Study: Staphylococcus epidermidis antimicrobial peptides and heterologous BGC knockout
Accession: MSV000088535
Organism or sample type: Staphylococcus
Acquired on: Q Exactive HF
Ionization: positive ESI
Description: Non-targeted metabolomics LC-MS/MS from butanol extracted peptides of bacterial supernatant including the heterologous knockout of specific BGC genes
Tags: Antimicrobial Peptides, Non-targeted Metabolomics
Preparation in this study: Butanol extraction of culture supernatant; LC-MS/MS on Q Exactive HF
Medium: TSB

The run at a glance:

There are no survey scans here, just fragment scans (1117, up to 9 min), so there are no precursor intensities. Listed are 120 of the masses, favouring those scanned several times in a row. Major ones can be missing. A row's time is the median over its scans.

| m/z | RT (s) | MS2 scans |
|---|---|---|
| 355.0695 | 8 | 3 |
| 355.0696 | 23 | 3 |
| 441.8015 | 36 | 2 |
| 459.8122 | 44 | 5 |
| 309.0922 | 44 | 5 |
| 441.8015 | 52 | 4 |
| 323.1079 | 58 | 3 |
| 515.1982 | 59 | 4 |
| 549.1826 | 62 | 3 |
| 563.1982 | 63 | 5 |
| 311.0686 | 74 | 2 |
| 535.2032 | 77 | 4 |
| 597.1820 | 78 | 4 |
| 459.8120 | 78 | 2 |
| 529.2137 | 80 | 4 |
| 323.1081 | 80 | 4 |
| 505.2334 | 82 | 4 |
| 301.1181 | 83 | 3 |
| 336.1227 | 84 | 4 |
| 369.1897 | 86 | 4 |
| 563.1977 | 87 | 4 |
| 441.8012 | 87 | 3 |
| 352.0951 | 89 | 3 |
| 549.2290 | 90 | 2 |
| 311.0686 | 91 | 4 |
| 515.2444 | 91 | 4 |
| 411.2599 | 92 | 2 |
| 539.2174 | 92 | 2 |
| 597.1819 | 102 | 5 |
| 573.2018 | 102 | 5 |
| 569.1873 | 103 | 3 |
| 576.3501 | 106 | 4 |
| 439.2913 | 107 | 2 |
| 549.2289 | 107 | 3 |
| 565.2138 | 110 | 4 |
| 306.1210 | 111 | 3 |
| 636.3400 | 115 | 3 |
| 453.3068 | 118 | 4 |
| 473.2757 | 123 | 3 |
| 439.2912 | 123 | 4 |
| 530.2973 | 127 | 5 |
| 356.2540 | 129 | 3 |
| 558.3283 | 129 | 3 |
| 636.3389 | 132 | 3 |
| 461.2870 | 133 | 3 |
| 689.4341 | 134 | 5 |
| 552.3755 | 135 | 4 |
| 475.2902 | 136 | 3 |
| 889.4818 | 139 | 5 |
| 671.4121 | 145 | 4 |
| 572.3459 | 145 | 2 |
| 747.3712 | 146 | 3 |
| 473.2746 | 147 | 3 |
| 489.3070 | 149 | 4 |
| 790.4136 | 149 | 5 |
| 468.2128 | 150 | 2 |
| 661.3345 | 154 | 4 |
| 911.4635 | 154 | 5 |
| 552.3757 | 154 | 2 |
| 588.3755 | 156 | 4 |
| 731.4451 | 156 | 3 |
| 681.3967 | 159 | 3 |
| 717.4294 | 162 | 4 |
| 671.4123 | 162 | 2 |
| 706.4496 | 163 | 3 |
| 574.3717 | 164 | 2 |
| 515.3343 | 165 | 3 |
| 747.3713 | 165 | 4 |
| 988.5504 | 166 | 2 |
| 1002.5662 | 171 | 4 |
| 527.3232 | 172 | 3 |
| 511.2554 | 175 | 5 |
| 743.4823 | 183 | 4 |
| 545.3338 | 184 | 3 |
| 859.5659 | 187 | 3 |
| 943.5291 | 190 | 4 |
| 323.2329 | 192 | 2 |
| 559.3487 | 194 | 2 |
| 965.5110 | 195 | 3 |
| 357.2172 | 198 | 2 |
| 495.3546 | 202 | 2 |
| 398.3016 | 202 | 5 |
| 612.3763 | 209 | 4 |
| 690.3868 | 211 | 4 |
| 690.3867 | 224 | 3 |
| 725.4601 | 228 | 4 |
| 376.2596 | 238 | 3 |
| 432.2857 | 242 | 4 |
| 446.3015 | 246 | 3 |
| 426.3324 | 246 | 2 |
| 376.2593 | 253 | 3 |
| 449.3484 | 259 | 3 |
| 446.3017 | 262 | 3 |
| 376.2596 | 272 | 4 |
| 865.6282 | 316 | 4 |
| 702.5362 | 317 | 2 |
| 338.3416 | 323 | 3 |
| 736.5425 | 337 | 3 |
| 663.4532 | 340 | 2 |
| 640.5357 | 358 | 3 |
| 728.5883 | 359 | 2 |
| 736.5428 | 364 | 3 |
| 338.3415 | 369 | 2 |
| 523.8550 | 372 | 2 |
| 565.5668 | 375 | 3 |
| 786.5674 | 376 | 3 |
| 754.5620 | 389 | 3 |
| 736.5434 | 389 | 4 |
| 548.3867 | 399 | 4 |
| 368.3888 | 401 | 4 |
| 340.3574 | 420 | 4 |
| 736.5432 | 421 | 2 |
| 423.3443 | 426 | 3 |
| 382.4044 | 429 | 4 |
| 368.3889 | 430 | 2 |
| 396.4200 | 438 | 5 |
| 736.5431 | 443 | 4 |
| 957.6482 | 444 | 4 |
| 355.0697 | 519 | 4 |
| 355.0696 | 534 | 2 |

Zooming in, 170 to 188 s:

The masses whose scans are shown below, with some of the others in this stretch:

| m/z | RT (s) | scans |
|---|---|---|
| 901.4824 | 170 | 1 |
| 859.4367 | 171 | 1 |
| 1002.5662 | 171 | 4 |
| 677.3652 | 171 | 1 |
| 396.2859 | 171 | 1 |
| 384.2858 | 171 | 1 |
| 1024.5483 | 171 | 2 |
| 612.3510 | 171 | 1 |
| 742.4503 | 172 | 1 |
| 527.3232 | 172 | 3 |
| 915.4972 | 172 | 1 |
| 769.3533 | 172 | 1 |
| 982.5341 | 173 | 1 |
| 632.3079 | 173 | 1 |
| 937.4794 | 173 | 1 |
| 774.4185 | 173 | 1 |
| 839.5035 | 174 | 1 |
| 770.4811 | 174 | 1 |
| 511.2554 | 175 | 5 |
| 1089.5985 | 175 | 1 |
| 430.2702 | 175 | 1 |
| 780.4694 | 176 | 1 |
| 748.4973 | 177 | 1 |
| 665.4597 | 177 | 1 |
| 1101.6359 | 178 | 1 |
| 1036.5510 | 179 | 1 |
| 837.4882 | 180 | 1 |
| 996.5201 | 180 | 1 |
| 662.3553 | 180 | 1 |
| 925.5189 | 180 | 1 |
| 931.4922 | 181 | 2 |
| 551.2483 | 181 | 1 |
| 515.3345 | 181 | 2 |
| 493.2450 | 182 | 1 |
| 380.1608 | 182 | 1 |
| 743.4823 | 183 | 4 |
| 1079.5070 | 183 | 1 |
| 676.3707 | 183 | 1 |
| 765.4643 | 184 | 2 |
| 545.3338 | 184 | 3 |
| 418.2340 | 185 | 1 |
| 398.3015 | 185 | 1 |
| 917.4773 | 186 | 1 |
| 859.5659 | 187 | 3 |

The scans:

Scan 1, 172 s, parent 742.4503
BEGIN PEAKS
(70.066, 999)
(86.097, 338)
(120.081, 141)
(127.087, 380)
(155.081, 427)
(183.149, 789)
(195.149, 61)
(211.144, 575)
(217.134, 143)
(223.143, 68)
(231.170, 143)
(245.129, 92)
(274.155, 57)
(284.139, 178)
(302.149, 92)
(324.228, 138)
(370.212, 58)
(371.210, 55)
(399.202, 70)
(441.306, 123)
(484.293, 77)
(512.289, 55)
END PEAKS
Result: Ion C38H60N7O8+, likely [M+H]+ of C38H59N7O8; structure open. (p = 0.99). Likely class: Polypeptides.
Peaks:
  m/z 70.066 C4H8N+
  m/z 86.097 C5H12N+
  m/z 120.081 C8H10N+
  m/z 127.087 C6H11N2O+
  m/z 155.081 C7H11N2O2+
  m/z 183.149 C10H19N2O+
  m/z 195.149 C11H19N2O+
  m/z 211.144 C11H19N2O2+
  m/z 217.134 C13H17N2O+
  m/z 231.170 C11H23N2O3+
  m/z 245.129 C14H17N2O2+
  m/z 284.139 C16H18N3O2+
  m/z 324.228 C17H30N3O3+
  m/z 399.202 C20H31O8+
  m/z 512.289 C27H38N5O5+
Possible structures for C38H59N7O8 [M+H]+ (probability):
  CCC(C)C(NC(=O)C(NC(=O)C1CCCN1C(=O)C(Cc1ccccc1)NC(=O)C1CCCN1C(=O)CN)C(C)CC)C(=O)NC(C(=O)O)C(C)C (48%)
  CCC(C)C(NC(=O)C1CCCN1C(=O)C(Cc1ccccc1)NC(=O)C1CCCN1C(=O)CN)C(=O)NC(CC(C)C)C(=O)NC(C(=O)O)C(C)C (12%)
  none of these (40%)

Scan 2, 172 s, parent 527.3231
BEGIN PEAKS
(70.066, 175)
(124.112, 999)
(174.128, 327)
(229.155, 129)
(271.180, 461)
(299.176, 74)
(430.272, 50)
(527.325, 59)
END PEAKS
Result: Best ion formula, uncertain: C29H43N4O5+. (p = 0.68).
Peaks:
  m/z 70.066 C4H8N+
  m/z 124.112 C8H14N+
  m/z 174.128 C12H16N+
  m/z 229.155 C11H21N2O3+
  m/z 271.180 C17H23N2O+
  m/z 299.176 C18H23N2O2+
  m/z 430.272 C24H36N3O4+
  m/z 527.325 C29H43N4O5+ (precursor)

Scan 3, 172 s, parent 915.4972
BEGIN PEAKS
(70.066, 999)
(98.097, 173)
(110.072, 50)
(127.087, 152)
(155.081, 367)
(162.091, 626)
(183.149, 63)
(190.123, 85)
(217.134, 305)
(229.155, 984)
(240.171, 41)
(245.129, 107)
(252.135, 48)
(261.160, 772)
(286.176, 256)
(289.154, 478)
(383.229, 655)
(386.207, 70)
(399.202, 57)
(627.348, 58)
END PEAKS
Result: Ion C48H67N8O10+, likely [M+H]+ of C48H66N8O10; structure open. (p = 0.93).
Peaks:
  m/z 70.066 C4H8N+
  m/z 98.097 C6H12N+
  m/z 110.072 C5H8N3+
  m/z 127.087 C6H11N2O+
  m/z 155.081 C7H11N2O2+
  m/z 162.091 C10H12NO+
  m/z 183.149 C10H19N2O+
  m/z 190.123 C12H16NO+
  m/z 217.134 C13H17N2O+
  m/z 229.155 C11H21N2O3+
  m/z 240.171 C12H22N3O2+
  m/z 245.129 C14H17N2O2+
  m/z 252.135 C12H18N3O3+
  m/z 261.160 C15H21N2O2+
  m/z 289.154 C14H19N5O2+•
  m/z 399.202 C20H31O8+

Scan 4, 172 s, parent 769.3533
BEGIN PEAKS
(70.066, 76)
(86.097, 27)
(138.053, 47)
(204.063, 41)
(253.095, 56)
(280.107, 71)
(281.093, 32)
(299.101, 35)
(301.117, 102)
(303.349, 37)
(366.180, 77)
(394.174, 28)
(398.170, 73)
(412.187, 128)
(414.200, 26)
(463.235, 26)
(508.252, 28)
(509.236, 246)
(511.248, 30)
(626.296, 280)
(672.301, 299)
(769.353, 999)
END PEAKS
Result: Ion C39H50N6NaO9+, likely [M+Na]+ of C39H50N6O9; structure open. (p = 0.97). Likely class: Polypeptides.
Peaks:
  m/z 70.066 C4H8N+
  m/z 86.097 C5H12N+
  m/z 138.053 C5H9NNaO2+
  m/z 253.095 C13H14N2NaO2+
  m/z 280.107 C14H15N3NaO2+
  m/z 281.093 C16H13N2O3+
  m/z 299.101 C14H16N2NaO4+
  m/z 301.117 C14H18N2NaO4+
  m/z 366.180 C19H25N3NaO3+
  m/z 394.174 C20H25N3NaO4+
  m/z 398.170 C19H25N3NaO5+
  m/z 626.296 C33H41N5NaO6+
  m/z 672.301 C34H43N5NaO8+
  m/z 769.353 C39H50N6NaO9+ (precursor)

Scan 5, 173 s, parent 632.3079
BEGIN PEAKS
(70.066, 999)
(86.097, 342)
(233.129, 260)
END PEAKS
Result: Best ion formula, uncertain: C34H42N5O7+. (p = 0.80).
Peaks:
  m/z 70.066 C4H8N+
  m/z 86.097 C5H12N+
  m/z 233.129 C13H17N2O2+

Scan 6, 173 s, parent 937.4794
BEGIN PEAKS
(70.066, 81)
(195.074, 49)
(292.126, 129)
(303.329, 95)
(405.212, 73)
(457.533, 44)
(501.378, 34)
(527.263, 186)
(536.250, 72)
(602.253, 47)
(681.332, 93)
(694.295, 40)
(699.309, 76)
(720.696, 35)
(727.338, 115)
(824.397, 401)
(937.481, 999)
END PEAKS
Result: Comes out with scan 3, and the two masses fit one molecule, C48H66N8O10, as [M+H]+ there and [M+Na]+ here. So this ion is probably C48H66N8NaO10+.
Peaks:
  m/z 70.066 C4H8N+
  m/z 292.126 C9H18N5O6+
  m/z 602.253 C36H37NNaO6+
  m/z 824.397 C42H55N7NaO9+
  m/z 937.481 C48H66N8NaO10+ (precursor)

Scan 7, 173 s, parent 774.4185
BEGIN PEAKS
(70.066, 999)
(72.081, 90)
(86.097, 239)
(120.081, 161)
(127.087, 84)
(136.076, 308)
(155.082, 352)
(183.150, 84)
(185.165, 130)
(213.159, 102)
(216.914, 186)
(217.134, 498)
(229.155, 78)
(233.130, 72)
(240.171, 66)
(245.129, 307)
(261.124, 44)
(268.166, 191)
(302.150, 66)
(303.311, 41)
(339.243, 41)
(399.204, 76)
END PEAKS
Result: Ion C41H56N7O8+, likely [M+H]+ of C41H55N7O8; structure open. (p = 0.80).
Peaks:
  m/z 70.066 C4H8N+
  m/z 72.081 C4H10N+
  m/z 86.097 C5H12N+
  m/z 120.081 C8H10N+
  m/z 127.087 C6H11N2O+
  m/z 136.076 C8H10NO+
  m/z 155.082 C7H11N2O2+
  m/z 183.150 C10H19N2O+
  m/z 185.165 C10H21N2O+
  m/z 217.134 C13H17N2O+
  m/z 229.155 C11H21N2O3+
  m/z 233.130 C13H17N2O2+
  m/z 240.171 C12H22N3O2+
  m/z 245.129 C14H17N2O2+
  m/z 261.124 C14H17N2O3+
  m/z 268.166 C13H22N3O3+
  m/z 302.150 C16H20N3O3+

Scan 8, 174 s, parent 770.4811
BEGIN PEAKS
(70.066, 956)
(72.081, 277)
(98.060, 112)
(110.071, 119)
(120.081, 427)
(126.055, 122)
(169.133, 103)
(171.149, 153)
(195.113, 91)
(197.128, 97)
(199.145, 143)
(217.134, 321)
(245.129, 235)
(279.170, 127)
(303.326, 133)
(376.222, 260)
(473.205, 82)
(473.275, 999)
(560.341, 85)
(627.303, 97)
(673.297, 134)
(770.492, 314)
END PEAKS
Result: Ion C40H64N7O8+, likely [M+H]+ of C40H63N7O8; structure open. (p = 0.84).
Peaks:
  m/z 70.066 C4H8N+
  m/z 72.081 C4H10N+
  m/z 98.060 C5H8NO+
  m/z 110.071 C5H8N3+
  m/z 120.081 C8H10N+
  m/z 126.055 C6H8NO2+
  m/z 169.133 C9H17N2O+
  m/z 171.149 C9H19N2O+
  m/z 195.113 C10H15N2O2+
  m/z 197.128 C10H17N2O2+
  m/z 199.145 C10H19N2O2+
  m/z 217.134 C13H17N2O+
  m/z 245.129 C14H17N2O2+
  m/z 279.170 C13H21N5O2+•
  m/z 473.205 C23H29N4O7+
  m/z 560.341 C24H46N7O8+
  m/z 770.492 C40H64N7O8+ (precursor)
Possible structures for C40H63N7O8 [M+H]+ (probability):
  CC(C)CC(NC(=O)C(Cc1ccccc1)NC(=O)C1CCCN1C(=O)C1CCCN1C(=O)C(NC(=O)C(NC(=O)C(N)C(C)C)C(C)C)C(C)C)C(=O)O (in silico) (13%)
  CCC(C)C(NC(=O)C(Cc1ccccc1)NC(=O)C1CCCN1C(=O)C1CCCN1C(=O)C(NC(=O)C(NC(=O)C(N)C(C)C)C(C)C)C(C)C)C(=O)O (in silico) (3%)
  none of these (84%)

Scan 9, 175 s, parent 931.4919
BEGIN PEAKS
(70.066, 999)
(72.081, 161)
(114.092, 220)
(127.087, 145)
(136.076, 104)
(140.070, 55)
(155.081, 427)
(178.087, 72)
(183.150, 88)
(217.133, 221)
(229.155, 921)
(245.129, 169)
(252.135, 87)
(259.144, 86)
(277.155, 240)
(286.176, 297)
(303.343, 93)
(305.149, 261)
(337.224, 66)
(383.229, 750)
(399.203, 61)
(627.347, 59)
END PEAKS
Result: Ion C48H67N8O11+, likely [M+H]+ of C48H66N8O11; structure open. (p = 0.89). Likely class: Carboxylic acids and derivatives.
Peaks:
  m/z 70.066 C4H8N+
  m/z 72.081 C4H10N+
  m/z 114.092 C6H12NO+
  m/z 127.087 C6H11N2O+
  m/z 136.076 C8H10NO+
  m/z 140.070 C7H10NO2+
  m/z 155.081 C7H11N2O2+
  m/z 178.087 C10H12NO2+
  m/z 183.150 C10H19N2O+
  m/z 217.133 C13H17N2O+
  m/z 229.155 C11H21N2O3+
  m/z 245.129 C14H17N2O2+
  m/z 252.135 C12H18N3O3+
  m/z 259.144 C15H19N2O2+
  m/z 277.155 C15H21N2O3+
  m/z 286.176 C13H24N3O4+

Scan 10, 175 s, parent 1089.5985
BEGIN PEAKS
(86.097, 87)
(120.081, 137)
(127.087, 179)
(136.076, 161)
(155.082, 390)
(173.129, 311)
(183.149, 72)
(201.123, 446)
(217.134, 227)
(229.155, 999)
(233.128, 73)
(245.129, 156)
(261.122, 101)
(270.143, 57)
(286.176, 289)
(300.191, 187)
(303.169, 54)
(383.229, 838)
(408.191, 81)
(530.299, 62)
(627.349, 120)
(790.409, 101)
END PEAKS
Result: Ion C55H81N10O13+, likely [M+H]+ of C55H80N10O13; structure open. (p = 0.91).
Peaks:
  m/z 86.097 C5H12N+
  m/z 120.081 C8H10N+
  m/z 127.087 C6H11N2O+
  m/z 136.076 C8H10NO+
  m/z 155.082 C7H11N2O2+
  m/z 173.129 C8H17N2O2+
  m/z 201.123 C9H17N2O3+
  m/z 217.134 C13H17N2O+
  m/z 229.155 C11H21N2O3+
  m/z 233.128 C13H17N2O2+
  m/z 245.129 C14H17N2O2+
  m/z 261.122 C10H13N8O+
  m/z 286.176 C11H22N6O3+•
  m/z 300.191 C12H24N6O3+•
  m/z 303.169 C13H19N8O+
  m/z 383.229 C17H35O9+
Possible structures for C55H80N10O13 [M+H]+ (probability):
  CCC(C)C(NC(=O)C1CCCN1C(=O)CNC(=O)C1CCCN1C(=O)C(Cc1ccccc1)NC(=O)C1CCCN1C(=O)C(Cc1ccc(O)cc1)NC(=O)C(NC(=O)C(CC(C)C)NC(=O)C(N)CO)C(C)C)C(=O)O (49%)
  none of these (51%)

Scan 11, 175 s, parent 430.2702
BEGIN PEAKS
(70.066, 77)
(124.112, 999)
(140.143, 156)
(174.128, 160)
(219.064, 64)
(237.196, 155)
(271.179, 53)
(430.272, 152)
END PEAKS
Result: Ion formula C24H36N3O4+; adduct and structure open. (p = 0.99).
Peaks:
  m/z 70.066 C4H8N+
  m/z 124.112 C8H14N+
  m/z 140.143 C9H18N+
  m/z 174.128 C12H16N+
  m/z 430.272 C24H36N3O4+ (precursor)

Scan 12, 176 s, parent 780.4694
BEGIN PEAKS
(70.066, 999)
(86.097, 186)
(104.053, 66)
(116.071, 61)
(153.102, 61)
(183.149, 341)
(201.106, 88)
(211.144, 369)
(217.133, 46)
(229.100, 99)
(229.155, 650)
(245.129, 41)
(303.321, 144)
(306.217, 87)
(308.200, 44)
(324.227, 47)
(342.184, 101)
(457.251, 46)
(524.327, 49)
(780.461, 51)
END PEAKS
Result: Small ions: 116.071 C5H10NO2+, 86.097 C5H12N+, 70.066 C4H8N+. Possible markers: 86.097 (leucine or isoleucine immonium), 70.066 (proline immonium).

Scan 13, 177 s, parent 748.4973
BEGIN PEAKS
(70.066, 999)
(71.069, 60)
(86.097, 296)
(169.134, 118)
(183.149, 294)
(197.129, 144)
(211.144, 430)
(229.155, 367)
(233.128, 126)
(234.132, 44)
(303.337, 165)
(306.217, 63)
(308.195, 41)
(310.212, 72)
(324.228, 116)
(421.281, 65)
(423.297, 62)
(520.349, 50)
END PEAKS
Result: Best ion formula, uncertain: C38H66N7O8+. (p = 0.75).
Peaks:
  m/z 70.066 C4H8N+
  m/z 86.097 C5H12N+
  m/z 169.134 C9H17N2O+
  m/z 183.149 C10H19N2O+
  m/z 197.129 C10H17N2O2+
  m/z 211.144 C11H19N2O2+
  m/z 229.155 C11H21N2O3+
  m/z 233.128 C11H15N5O+•
  m/z 520.349 C27H46N5O5+

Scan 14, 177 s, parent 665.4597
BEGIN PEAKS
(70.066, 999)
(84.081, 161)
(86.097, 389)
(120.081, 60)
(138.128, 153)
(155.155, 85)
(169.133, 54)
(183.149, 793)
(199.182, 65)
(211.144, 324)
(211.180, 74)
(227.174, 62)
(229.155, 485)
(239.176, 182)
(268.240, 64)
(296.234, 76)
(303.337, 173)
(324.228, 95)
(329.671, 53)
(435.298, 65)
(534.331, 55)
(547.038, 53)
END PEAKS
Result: Small ions: 155.155 C9H19N2+, 138.128 C9H16N+, 120.081 C8H10N+, 86.097 C5H12N+, 84.081 C5H10N+, 70.066 C4H8N+. Possible markers: 86.097 (leucine or isoleucine immonium), 84.081 (lysine or pipecolate immonium), 70.066 (proline immonium).

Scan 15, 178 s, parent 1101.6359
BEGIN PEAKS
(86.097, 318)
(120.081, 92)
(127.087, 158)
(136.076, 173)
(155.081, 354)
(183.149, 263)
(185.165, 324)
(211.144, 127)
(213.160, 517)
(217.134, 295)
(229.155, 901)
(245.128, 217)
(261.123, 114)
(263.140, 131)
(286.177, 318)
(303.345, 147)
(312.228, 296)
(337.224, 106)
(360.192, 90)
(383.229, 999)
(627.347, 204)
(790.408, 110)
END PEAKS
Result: Small ions: 136.076 C8H10NO+, 127.087 C6H11N2O+, 120.081 C8H10N+, 86.097 C5H12N+. Possible markers: 136.076 (tyrosine immonium), 86.097 (leucine or isoleucine immonium).

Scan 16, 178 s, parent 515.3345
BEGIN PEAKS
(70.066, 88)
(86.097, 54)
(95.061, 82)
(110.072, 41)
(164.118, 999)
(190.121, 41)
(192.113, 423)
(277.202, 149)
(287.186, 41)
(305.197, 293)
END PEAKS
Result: Small ions: 164.118 C9H14N3+, 95.061 C5H7N2+, 86.097 C5H12N+, 70.066 C4H8N+.

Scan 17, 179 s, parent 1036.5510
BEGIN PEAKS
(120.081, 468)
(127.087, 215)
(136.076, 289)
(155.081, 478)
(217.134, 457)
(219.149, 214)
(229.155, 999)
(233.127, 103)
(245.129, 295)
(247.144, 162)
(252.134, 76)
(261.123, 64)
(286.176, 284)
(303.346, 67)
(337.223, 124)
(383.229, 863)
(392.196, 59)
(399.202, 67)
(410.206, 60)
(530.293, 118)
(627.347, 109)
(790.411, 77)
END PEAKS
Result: Small ions: 136.076 C8H10NO+, 127.087 C6H11N2O+, 120.081 C8H10N+. Possible markers: 136.076 (tyrosine immonium), 120.081 (phenylalanine immonium).

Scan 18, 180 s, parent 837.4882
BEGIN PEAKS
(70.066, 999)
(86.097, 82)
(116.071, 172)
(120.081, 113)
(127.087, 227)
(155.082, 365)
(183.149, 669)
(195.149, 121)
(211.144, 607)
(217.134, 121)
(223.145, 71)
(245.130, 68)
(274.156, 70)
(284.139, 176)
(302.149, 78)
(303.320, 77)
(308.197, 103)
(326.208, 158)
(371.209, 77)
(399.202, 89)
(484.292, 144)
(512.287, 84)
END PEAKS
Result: Small ions: 155.082 C7H11N2O2+, 127.087 C6H11N2O+, 120.081 C8H10N+, 116.071 C5H10NO2+.

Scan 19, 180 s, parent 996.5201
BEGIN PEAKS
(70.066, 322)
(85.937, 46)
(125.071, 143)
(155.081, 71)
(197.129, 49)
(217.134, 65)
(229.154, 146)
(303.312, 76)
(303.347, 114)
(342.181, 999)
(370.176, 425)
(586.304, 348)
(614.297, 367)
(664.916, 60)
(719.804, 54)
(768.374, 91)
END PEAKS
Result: Small ions: 125.071 C6H9N2O+, 70.066 C4H8N+. Possible markers: 70.066 (proline immonium).

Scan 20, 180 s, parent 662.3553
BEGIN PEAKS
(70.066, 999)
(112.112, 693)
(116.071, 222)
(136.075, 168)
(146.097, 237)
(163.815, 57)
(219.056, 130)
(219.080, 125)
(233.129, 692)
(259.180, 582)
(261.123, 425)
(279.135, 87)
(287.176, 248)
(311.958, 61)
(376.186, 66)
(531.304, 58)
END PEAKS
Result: Best ion formula, uncertain: C36H48N5O7+. (p = 0.66).
Peaks:
  m/z 70.066 C4H8N+
  m/z 112.112 C7H14N+
  m/z 116.071 C5H10NO2+
  m/z 136.075 C8H10NO+
  m/z 146.097 C10H12N+
  m/z 219.080 C16H11O+
  m/z 233.129 C13H17N2O2+
  m/z 261.123 C14H17N2O3+
  m/z 279.135 C14H19N2O4+
  m/z 287.176 C17H23N2O2+

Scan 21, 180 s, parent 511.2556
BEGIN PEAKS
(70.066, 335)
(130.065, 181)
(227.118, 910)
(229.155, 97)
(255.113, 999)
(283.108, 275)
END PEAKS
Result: Ion C27H35N4O6+, likely [M+H]+ of C27H34N4O6; structure open. (p = 0.95).
Peaks:
  m/z 70.066 C4H8N+
  m/z 130.065 C9H8N+
  m/z 227.118 C14H15N2O+
  m/z 229.155 C11H21N2O3+
  m/z 255.113 C15H15N2O2+
  m/z 283.108 C16H15N2O3+

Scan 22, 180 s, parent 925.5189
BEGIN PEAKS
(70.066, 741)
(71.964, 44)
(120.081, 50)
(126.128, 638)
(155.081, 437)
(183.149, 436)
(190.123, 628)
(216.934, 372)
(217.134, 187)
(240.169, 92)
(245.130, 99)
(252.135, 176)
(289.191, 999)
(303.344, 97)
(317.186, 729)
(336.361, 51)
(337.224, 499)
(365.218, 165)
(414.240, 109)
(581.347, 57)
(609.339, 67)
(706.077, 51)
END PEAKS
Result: Small ions: 126.128 C8H16N+, 120.081 C8H10N+, 70.066 C4H8N+. Possible markers: 70.066 (proline immonium).

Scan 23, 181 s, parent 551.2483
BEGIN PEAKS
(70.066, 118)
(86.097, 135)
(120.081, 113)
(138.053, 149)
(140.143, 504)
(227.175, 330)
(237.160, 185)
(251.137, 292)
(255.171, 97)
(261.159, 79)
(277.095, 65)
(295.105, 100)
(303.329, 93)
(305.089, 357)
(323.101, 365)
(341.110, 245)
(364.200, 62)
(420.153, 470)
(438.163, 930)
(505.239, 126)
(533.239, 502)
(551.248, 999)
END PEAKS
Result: Ion C27H36N4NaO7+, likely [M+Na]+ of C27H36N4O7; structure open. (p = 0.82).
Peaks:
  m/z 70.066 C4H8N+
  m/z 86.097 C5H12N+
  m/z 120.081 C8H10N+
  m/z 138.053 C5H9NNaO2+
  m/z 140.143 C9H18N+
  m/z 227.175 C12H23N2O2+
  m/z 237.160 C13H21N2O2+
  m/z 251.137 C11H20N2NaO3+
  m/z 255.171 C13H23N2O3+
  m/z 261.159 C13H22N2NaO2+
  m/z 295.105 C12H15N4O5+
  m/z 305.089 C13H13N4O5+
  m/z 323.101 C16H16N2NaO4+
  m/z 341.110 C13H17N4O7+
  m/z 364.200 C20H27N3NaO2+
  m/z 420.153 C21H23N3NaO5+
  m/z 533.239 C27H34N4NaO6+
  m/z 551.248 C27H36N4NaO7+ (precursor)

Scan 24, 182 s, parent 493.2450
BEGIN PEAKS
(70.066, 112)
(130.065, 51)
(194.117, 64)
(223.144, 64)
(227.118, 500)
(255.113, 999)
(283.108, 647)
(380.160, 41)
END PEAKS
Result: Best ion formula, uncertain: C27H33N4O5+. Another ion of the same compound would help confirm this. (p = 0.89).
Peaks:
  m/z 70.066 C4H8N+
  m/z 130.065 C9H8N+
  m/z 194.117 C11H16NO2+
  m/z 223.144 C12H19N2O2+
  m/z 227.118 C14H15N2O+
  m/z 255.113 C15H15N2O2+
  m/z 283.108 C16H15N2O3+

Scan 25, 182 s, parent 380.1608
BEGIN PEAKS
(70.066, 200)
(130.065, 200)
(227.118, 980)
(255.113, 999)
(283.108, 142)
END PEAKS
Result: Ion C21H22N3O4+, likely [M+H]+ of C21H21N3O4; structure open. (p = 0.97).
Peaks:
  m/z 70.066 C4H8N+
  m/z 130.065 C9H8N+
  m/z 227.118 C14H15N2O+
  m/z 255.113 C15H15N2O2+
  m/z 283.108 C16H15N2O3+

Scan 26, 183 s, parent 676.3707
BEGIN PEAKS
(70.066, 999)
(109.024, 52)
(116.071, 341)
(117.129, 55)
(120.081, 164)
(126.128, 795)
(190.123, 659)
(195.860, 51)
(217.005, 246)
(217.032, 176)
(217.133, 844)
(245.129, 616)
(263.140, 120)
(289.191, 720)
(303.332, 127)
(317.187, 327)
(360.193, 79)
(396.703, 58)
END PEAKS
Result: Best ion formula, uncertain: C37H50N5O7+. (p = 0.68).
Peaks:
  m/z 70.066 C4H8N+
  m/z 116.071 C5H10NO2+
  m/z 120.081 C8H10N+
  m/z 126.128 C8H16N+
  m/z 190.123 C12H16NO+
  m/z 217.133 C13H17N2O+
  m/z 245.129 C14H17N2O2+
  m/z 263.140 C14H19N2O3+
  m/z 289.191 C17H25N2O2+
  m/z 317.187 C18H25N2O3+
  m/z 360.193 C19H26N3O4+
Possible structures for C37H49N5O7 [M+H]+ (probability):
  CC(C)CC1NC(=O)C(Cc2ccccc2)NC(=O)C2CCCN2C(=O)C(Cc2ccccc2)NC(=O)C(CC(C)C)OC(=O)CNC1=O (in silico) (11%)
  CC(C)CC1NCCCCC(=O)C(CC(=O)O)NC(=O)C(Cc2ccccc2)NC(=O)C(Cc2ccccc2)NC(=O)C2CCCN2C1=O (8%)
  none of these (81%)

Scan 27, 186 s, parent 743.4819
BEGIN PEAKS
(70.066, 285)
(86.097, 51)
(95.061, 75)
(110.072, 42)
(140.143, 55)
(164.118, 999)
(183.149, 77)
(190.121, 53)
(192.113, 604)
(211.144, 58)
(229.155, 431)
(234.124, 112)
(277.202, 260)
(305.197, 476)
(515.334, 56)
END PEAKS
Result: Small ions: 164.118 C9H14N3+, 140.143 C9H18N+, 95.061 C5H7N2+, 86.097 C5H12N+, 70.066 C4H8N+. Possible markers: 70.066 (proline immonium).

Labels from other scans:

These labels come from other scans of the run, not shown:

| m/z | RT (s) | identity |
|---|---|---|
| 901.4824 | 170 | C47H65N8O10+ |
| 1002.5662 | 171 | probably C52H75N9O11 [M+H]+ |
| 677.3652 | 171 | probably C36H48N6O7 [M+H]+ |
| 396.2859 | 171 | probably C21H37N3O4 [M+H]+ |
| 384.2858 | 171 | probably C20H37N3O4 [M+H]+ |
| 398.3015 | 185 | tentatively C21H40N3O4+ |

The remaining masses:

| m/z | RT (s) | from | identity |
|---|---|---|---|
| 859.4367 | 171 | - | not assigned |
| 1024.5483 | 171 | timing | probably [M+Na]+ of the molecule that gives 1002.5662 (C52H75N9O11) |
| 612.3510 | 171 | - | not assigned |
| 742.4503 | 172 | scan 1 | probably C38H59N7O8 [M+H]+ |
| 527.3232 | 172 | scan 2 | tentatively C29H43N4O5+ |
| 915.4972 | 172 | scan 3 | probably C48H66N8O10 [M+H]+ |
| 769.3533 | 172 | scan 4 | probably C39H50N6O9 [M+Na]+ |
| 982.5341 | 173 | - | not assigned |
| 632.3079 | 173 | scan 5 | tentatively C34H42N5O7+ |
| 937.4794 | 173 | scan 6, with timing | probably [M+Na]+ of the molecule that gives 915.4972 (C48H66N8O10) |
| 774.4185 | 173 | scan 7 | probably C41H55N7O8 [M+H]+ |
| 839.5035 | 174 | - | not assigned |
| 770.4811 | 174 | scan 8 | probably C40H63N7O8 [M+H]+ |
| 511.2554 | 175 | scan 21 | probably C27H34N4O6 [M+H]+ |
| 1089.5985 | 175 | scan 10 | probably C55H80N10O13 [M+H]+ |
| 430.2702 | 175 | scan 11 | C24H36N3O4+ |
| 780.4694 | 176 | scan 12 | not assigned |
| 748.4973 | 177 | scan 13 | tentatively C38H66N7O8+ |
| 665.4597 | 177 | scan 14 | not assigned |
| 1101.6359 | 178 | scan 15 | not assigned |
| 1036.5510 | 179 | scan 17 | not assigned |
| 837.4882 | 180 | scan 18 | not assigned |
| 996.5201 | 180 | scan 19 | not assigned |
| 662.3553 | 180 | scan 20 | tentatively C36H48N5O7+ |
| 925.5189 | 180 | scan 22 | not assigned |
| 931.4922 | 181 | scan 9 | probably C48H66N8O11 [M+H]+ |
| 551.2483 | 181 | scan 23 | probably C27H36N4O7 [M+Na]+ |
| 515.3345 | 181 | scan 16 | not assigned |
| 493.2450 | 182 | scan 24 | tentatively C27H33N4O5+ |
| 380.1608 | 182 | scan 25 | probably C21H21N3O4 [M+H]+ |
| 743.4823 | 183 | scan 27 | not assigned |
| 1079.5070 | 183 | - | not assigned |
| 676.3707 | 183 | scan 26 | tentatively C37H50N5O7+ |
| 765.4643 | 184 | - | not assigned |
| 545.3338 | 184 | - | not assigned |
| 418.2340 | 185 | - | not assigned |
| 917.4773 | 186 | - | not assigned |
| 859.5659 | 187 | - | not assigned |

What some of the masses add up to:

- At 171 s, 2 masses probably come from one molecule, C52H75N9O11: 1002.5662 [M+H]+ and 1024.5483 [M+Na]+.
- At 172 s, 2 masses probably come from one molecule, C48H66N8O10: 915.4972 [M+H]+ and 937.4794 [M+Na]+.